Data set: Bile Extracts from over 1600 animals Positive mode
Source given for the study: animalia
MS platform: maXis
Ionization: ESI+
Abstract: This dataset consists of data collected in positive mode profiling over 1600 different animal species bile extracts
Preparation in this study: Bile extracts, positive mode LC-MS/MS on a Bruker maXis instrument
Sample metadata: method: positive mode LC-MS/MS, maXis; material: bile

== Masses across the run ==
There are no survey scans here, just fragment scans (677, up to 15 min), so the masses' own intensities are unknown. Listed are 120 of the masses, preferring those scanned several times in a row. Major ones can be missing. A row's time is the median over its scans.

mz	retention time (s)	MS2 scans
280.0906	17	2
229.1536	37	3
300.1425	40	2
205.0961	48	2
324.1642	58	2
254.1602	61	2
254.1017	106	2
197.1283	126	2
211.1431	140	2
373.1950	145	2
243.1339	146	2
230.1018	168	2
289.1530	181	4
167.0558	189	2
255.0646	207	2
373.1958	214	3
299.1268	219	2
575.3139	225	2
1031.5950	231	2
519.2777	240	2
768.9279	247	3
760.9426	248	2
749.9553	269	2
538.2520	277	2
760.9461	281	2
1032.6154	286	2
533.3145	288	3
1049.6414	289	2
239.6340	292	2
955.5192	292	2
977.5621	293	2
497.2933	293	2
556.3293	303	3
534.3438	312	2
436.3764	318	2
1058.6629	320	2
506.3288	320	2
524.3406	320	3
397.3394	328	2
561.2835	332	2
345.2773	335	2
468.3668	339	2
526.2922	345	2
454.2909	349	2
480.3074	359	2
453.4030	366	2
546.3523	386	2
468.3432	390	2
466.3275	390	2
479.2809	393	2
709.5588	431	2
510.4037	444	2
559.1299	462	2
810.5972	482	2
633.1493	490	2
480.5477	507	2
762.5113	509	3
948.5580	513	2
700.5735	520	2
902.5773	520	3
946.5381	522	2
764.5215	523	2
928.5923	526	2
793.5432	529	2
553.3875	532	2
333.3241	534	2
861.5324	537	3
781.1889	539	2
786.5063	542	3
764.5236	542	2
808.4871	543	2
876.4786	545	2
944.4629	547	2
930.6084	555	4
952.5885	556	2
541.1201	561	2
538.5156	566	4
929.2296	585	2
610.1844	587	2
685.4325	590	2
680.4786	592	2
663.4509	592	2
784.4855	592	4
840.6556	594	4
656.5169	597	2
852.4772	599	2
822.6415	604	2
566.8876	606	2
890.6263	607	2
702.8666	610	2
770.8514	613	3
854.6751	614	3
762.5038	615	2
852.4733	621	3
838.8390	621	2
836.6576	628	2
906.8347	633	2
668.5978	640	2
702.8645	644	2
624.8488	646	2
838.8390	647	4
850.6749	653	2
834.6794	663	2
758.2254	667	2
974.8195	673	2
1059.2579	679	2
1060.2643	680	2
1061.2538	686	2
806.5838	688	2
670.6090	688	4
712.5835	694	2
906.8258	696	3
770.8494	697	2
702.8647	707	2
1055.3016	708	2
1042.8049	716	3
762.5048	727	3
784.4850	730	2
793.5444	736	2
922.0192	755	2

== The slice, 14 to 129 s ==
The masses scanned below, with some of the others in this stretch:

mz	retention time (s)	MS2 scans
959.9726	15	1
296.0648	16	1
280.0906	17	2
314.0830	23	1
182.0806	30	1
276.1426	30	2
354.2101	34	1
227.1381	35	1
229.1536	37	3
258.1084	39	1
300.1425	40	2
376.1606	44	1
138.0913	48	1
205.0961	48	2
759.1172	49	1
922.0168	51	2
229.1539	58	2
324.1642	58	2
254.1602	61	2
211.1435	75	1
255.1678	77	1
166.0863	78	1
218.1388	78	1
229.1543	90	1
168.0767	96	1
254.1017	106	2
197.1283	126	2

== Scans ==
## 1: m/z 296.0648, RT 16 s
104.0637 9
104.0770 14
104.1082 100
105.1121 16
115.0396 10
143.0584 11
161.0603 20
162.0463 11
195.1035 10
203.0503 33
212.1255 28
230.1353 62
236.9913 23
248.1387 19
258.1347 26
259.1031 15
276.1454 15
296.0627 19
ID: Ion formula probably C8H20KNO6P+. This scan alone may not settle the call.

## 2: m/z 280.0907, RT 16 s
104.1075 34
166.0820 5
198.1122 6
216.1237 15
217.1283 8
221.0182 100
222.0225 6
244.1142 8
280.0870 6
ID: Likely Glycero-3-phosphocholine, C[N+](C)(C)CCOP(=O)([O-])OCC(O)CO (C8H20NO6P, [M+Na]+).
Peaks:
  221.0182 C5H11NaO6P+ (*CCOP(=O)([O-])OCC(O)CO)
  104.1075 C5H14NO+ choline
Ranked candidates for C8H20NO6P [M+Na]+:
  Glycero-3-phosphocholine, C[N+](C)(C)CCOP(=O)([O-])OCC(O)CO, p=88%
  something else, p=12%

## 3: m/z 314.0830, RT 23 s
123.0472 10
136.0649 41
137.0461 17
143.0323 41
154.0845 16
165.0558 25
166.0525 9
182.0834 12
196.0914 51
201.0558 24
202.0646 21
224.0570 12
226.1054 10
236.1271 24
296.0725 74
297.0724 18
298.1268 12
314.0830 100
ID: Ion formula C11H17NNaO8+; adduct and structure open. This scan alone may not settle the call.

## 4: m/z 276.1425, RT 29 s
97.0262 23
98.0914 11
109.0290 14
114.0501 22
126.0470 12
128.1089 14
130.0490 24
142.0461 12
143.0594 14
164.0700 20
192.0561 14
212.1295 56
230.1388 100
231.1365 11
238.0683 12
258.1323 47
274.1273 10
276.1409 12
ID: Ion formula C12H22NO6+; adduct and structure open.

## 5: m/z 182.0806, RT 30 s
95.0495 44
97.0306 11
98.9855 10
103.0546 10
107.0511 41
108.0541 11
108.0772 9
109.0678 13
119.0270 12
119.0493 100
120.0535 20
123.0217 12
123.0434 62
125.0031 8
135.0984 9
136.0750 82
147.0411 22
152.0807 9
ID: Likely formula C9H11NO3 ([M+H]+, ion C9H12NO3+). This scan alone may not settle the call.
Peaks:
  136.0750 C8H10NO+ (loss of CH2O2)
  123.0434 C7H7O2+ (loss of C2H5NO)
  119.0493 C8H7O+ (loss of CH5NO2)
  103.0546 C8H7+ (loss of CH5NO3)
  95.0495 C6H7O+ (loss of C3H5NO2)
Ranked candidates for C9H11NO3 [M+H]+:
  Tyrosine, NC(Cc1ccc(O)cc1)C(=O)O, p=27%
  o-Tyrosine, NC(Cc1ccccc1O)C(=O)O, p=3%
  3-Hydroxyphenylalanine, NC(Cc1cccc(O)c1)C(=O)O, p=3%
  something else, p=67%

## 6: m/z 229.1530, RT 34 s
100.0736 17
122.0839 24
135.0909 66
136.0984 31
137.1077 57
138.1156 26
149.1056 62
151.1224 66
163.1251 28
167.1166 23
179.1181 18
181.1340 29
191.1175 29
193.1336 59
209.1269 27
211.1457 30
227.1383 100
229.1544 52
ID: Ion formula probably C11H21N2O3+.
Peaks:
  229.1544 precursor
  193.1336 C11H17N2O+ (loss of 2 H2O)
  181.1340 C10H17N2O+ (loss of CH4O2)
  179.1181 C10H15N2O+
  167.1166 C9H15N2O+ (loss of C2H6O2)
  151.1224 C9H15N2+ (loss of C2H6O3)
  149.1056 C9H13N2+
  137.1077 C8H13N2+ (loss of C3H8O3)
  136.0984 C8H12N2+•
  135.0909 C8H11N2+
  122.0839 C7H10N2+•

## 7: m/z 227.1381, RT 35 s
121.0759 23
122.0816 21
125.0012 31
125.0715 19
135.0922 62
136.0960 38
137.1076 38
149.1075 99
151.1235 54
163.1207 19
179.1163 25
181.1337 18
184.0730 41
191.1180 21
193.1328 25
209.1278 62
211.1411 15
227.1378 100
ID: Level 4: C11H18N2O3 | [M+H]+.
Peaks:
  227.1378 precursor
  209.1278 C11H17N2O2+ (loss of H2O)
  191.1180 C11H15N2O+ (loss of 2 H2O)
  181.1337 C10H17N2O+ (loss of CH2O2)
  179.1163 C10H15N2O+ (loss of CH4O2)
  151.1235 C9H15N2+ (loss of C2H4O3)
  149.1075 C9H13N2+ (loss of C2H6O3)
  137.1076 C8H13N2+ (loss of C3H6O3)
  136.0960 C5H14NO3+ (loss of C6H5N)
  135.0922 C8H11N2+ (loss of C3H8O3)
  125.0715 C6H9N2O+ (loss of C5H10O2)
  122.0816 C4H12NO3+ (loss of C7H7N)
  121.0759 C7H9N2+ (loss of C4H10O3)

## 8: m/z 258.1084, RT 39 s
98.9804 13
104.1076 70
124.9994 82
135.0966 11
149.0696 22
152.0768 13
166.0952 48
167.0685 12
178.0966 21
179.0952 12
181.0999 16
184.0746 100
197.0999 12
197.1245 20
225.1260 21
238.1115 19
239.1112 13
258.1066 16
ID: Ion formula probably C8H21NO6P+.

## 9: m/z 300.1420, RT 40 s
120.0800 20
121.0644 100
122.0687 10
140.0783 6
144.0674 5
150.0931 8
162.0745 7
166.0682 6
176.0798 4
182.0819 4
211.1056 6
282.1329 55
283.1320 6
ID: Likely formula C14H21NO6 ([M+H]+, ion C14H22NO6+).
Peaks:
  282.1329 C14H20NO5+ (loss of H2O)
  182.0819 C9H12NO3+ (loss of C5H10O3)
  162.0745 C6H12NO4+ (loss of C8H10O2)
  121.0644 C8H9O+ (loss of C6H13NO5)
  120.0800 C8H10N+ (loss of C6H12O6)
Ranked candidates for C14H21NO6 [M+H]+:
  Oc1ccc(CCNCC2(O)OCC(O)C(O)C2O)cc1 (in silico), p=6%
  OCC1OC(O)(CNCCc2ccc(O)cc2)C(O)C1O (in silico), p=5%
  something else, p=89%

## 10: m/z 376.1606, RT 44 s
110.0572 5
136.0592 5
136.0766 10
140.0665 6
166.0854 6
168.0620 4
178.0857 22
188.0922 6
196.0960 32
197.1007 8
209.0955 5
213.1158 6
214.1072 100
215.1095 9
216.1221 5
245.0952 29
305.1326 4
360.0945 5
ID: Likely formula C16H25NO9 ([M+H]+, ion C16H26NO9+).
Peaks:
  216.1221 C10H18NO4+ (loss of C6H8O5)
  214.1072 C10H16NO4+ (loss of C6H10O5)
  209.0955 C15H13O+
  196.0960 C10H14NO3+ (loss of C6H12O6)
  188.0922 C8H14NO4+ (loss of C8H12O5)
  178.0857 C10H12NO2+ (loss of C6H14O7)
  166.0854 C9H12NO2+
  136.0592 C4H10NO4+

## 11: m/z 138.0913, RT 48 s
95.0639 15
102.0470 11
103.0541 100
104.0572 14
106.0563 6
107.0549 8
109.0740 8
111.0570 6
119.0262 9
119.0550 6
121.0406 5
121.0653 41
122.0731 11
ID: Ion formula probably C8H12NO+. The call may need more than this one scan.
Peaks:
  122.0731 C8H10O+•
  121.0653 C8H9O+ (loss of NH3)
  103.0541 C8H7+ (loss of H2O + NH3)
  102.0470 C8H6+•

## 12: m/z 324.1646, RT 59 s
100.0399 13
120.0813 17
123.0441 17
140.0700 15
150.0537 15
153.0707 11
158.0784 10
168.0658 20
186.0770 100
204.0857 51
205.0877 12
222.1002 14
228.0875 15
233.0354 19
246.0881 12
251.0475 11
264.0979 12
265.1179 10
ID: Ion formula probably C13H26NO8+.

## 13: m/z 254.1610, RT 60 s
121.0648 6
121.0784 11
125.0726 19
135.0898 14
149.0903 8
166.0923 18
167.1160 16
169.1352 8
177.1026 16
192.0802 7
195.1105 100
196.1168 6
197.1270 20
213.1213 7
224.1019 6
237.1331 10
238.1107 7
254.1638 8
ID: Ion formula probably C11H20N5O2+. This scan alone may not settle the call.
Peaks:
  237.1331 C11H17N4O2+ (loss of NH3)
  197.1270 C10H17N2O2+ (loss of CH3N3)
  195.1105 C8H13N5O+•
  177.1026 C10H13N2O+ (loss of CH7N3O)
  121.0648 C8H9O+ (loss of C3H11N5O)
Ranked candidates for C11H19N5O2 [M+H]+:
  Verpacamide A, NC(N)=NCCCC1NC(=O)C2CCCN2C1=O, p=43%
  something else, p=57%

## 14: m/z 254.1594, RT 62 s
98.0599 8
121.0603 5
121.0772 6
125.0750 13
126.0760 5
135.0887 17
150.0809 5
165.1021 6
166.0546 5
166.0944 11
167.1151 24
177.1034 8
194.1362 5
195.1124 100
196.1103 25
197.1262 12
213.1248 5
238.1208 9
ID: Ion formula probably C10H24NO6+. The call may need more than this one scan. Some main peaks are unassigned, so the spectrum may be mixed.

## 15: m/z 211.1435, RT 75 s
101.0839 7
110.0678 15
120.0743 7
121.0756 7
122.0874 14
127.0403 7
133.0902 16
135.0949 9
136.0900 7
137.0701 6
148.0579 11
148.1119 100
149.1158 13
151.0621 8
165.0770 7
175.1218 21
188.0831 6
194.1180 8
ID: Ion formula C11H19N2O2+; adduct and structure open.
Peaks:
  194.1180 C11H16NO2+ (loss of NH3)
  175.1218 C11H15N2+ (loss of 2 H2O)
  148.1119 C10H14N+ (loss of CH5NO2)
  137.0701 C7H9N2O+ (loss of C4H10O)
  121.0756 C7H9N2+ (loss of C4H10O2)

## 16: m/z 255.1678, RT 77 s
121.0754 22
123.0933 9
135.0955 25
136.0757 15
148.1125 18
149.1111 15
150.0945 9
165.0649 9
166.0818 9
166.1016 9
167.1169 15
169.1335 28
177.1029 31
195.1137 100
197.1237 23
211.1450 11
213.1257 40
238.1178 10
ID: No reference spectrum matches. No formula scored well. Small ions: 121.0754 C7H9N2+.

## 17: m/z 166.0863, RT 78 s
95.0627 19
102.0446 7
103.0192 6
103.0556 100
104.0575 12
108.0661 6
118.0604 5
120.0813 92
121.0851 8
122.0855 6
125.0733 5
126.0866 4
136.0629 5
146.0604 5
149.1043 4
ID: Ion formula probably C9H12NO2+. This scan alone may not settle the call.

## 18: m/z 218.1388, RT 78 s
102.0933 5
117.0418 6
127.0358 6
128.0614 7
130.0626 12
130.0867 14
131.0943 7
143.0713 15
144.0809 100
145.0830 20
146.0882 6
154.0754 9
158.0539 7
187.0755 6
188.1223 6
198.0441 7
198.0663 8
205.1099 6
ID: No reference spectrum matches. Candidate ion formulas, none certain: C10H20NO4+ 0.36. Small ions: 130.0867 C6H12NO2+.

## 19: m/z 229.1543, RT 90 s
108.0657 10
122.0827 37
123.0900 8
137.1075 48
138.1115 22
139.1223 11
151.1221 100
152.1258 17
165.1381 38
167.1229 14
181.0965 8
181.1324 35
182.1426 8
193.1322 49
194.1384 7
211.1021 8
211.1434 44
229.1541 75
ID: Likely formula C11H20N2O3 ([M+H]+, ion C11H21N2O3+).
Peaks:
  229.1541 precursor
  211.1434 C11H19N2O2+ (loss of H2O)
  193.1322 C11H17N2O+ (loss of 2 H2O)
  181.1324 C10H17N2O+ (loss of CH4O2)
  181.0965 C9H13N2O2+
  165.1381 C10H17N2+ (loss of CH2O2 + H2O)
  151.1221 C9H15N2+ (loss of C2H6O3)
  139.1223 C8H15N2+ (loss of C3H6O3)
  137.1075 C8H13N2+ (loss of C3H8O3)
  123.0900 C7H11N2+ (loss of C4H10O3)
  122.0827 C7H10N2+•
  108.0657 C3H10NO3+ (loss of C8H11N)

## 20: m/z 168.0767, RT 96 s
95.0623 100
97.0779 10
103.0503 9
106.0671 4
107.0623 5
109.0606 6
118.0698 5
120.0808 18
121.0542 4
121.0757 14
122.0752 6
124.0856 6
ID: Ion formula C7H10N3O2+; adduct and structure open. This scan alone may not settle the call. Some main peaks are unassigned, so the spectrum may be mixed.

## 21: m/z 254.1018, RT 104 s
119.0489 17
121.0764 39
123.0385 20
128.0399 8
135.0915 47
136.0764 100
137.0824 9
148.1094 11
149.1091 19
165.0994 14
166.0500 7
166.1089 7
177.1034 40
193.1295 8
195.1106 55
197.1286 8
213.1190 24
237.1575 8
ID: Ion formula C12H16NO5+; adduct and structure open. This scan alone may not settle the call. Some main peaks are unassigned, so the spectrum may be mixed.

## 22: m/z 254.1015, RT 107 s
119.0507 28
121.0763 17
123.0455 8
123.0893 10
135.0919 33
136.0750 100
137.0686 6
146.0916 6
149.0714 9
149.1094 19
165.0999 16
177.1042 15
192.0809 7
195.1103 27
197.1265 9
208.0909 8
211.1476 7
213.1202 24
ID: Ion formula probably C12H16NO5+. Some main peaks are unassigned, so the spectrum may be mixed.

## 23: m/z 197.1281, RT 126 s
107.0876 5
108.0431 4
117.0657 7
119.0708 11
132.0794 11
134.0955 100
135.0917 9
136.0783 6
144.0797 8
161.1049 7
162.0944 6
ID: Likely formula C10H16N2O2 ([M+H]+, ion C10H17N2O2+).
Peaks:
  144.0797 C10H10N+ (loss of 2 H2O + NH3)
  135.0917 C8H11N2+ (loss of C2H6O2)
  134.0955 C9H12N+ (loss of CH5NO2)
  132.0794 C9H10N+
  117.0657 C4H9N2O2+ (loss of C6H8)
  108.0431 C6H6NO+ (loss of C4H11NO)

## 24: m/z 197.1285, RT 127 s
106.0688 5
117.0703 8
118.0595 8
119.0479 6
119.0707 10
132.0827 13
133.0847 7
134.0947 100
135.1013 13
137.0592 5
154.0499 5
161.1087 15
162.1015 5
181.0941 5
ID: Ion formula probably C10H17N2O2+. The call may need more than this one scan.
Peaks:
  137.0592 C8H9O2+ (loss of C2H8N2)
  134.0947 C9H12N+ (loss of CH5NO2)
  119.0479 C8H7O+
  117.0703 C9H9+

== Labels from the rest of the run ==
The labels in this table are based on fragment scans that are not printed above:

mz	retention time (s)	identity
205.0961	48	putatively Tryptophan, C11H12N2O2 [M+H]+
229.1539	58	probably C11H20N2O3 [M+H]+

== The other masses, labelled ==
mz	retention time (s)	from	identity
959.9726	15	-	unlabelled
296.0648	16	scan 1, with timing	probably [M+K]+ of the molecule that gives 280.0906 (likely Glycero-3-phosphocholine)
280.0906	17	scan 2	likely Glycero-3-phosphocholine, C8H20NO6P [M+Na]+
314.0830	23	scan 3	probably C11H17NNaO8+
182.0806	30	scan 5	probably C9H11NO3 [M+H]+
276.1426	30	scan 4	probably C12H22NO6+
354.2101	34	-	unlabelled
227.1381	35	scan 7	probably C11H18N2O3 [M+H]+
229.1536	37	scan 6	tentatively C11H21N2O3+
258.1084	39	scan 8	tentatively C8H21NO6P+
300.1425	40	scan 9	probably C14H21NO6 [M+H]+
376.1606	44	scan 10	probably C16H25NO9 [M+H]+
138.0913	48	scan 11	tentatively C8H12NO+
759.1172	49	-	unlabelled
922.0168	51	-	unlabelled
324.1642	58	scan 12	tentatively C13H26NO8+
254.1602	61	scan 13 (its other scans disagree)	tentatively C11H20N5O2+
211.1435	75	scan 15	C11H19N2O2+
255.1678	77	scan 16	unlabelled
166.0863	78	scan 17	tentatively C9H12NO2+
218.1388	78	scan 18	unlabelled
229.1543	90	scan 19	probably C11H20N2O3 [M+H]+
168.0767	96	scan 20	probably C7H10N3O2+ (the spectrum may be mixed)
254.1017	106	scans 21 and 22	probably C12H16NO5+ (the spectrum may be mixed)
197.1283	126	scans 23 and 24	probably C10H16N2O2 [M+H]+

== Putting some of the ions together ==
- At 17 s, 2 masses probably come from one molecule, likely Glycero-3-phosphocholine (C8H20NO6P): 280.0906 [M+Na]+ and 296.0648 [M+K]+.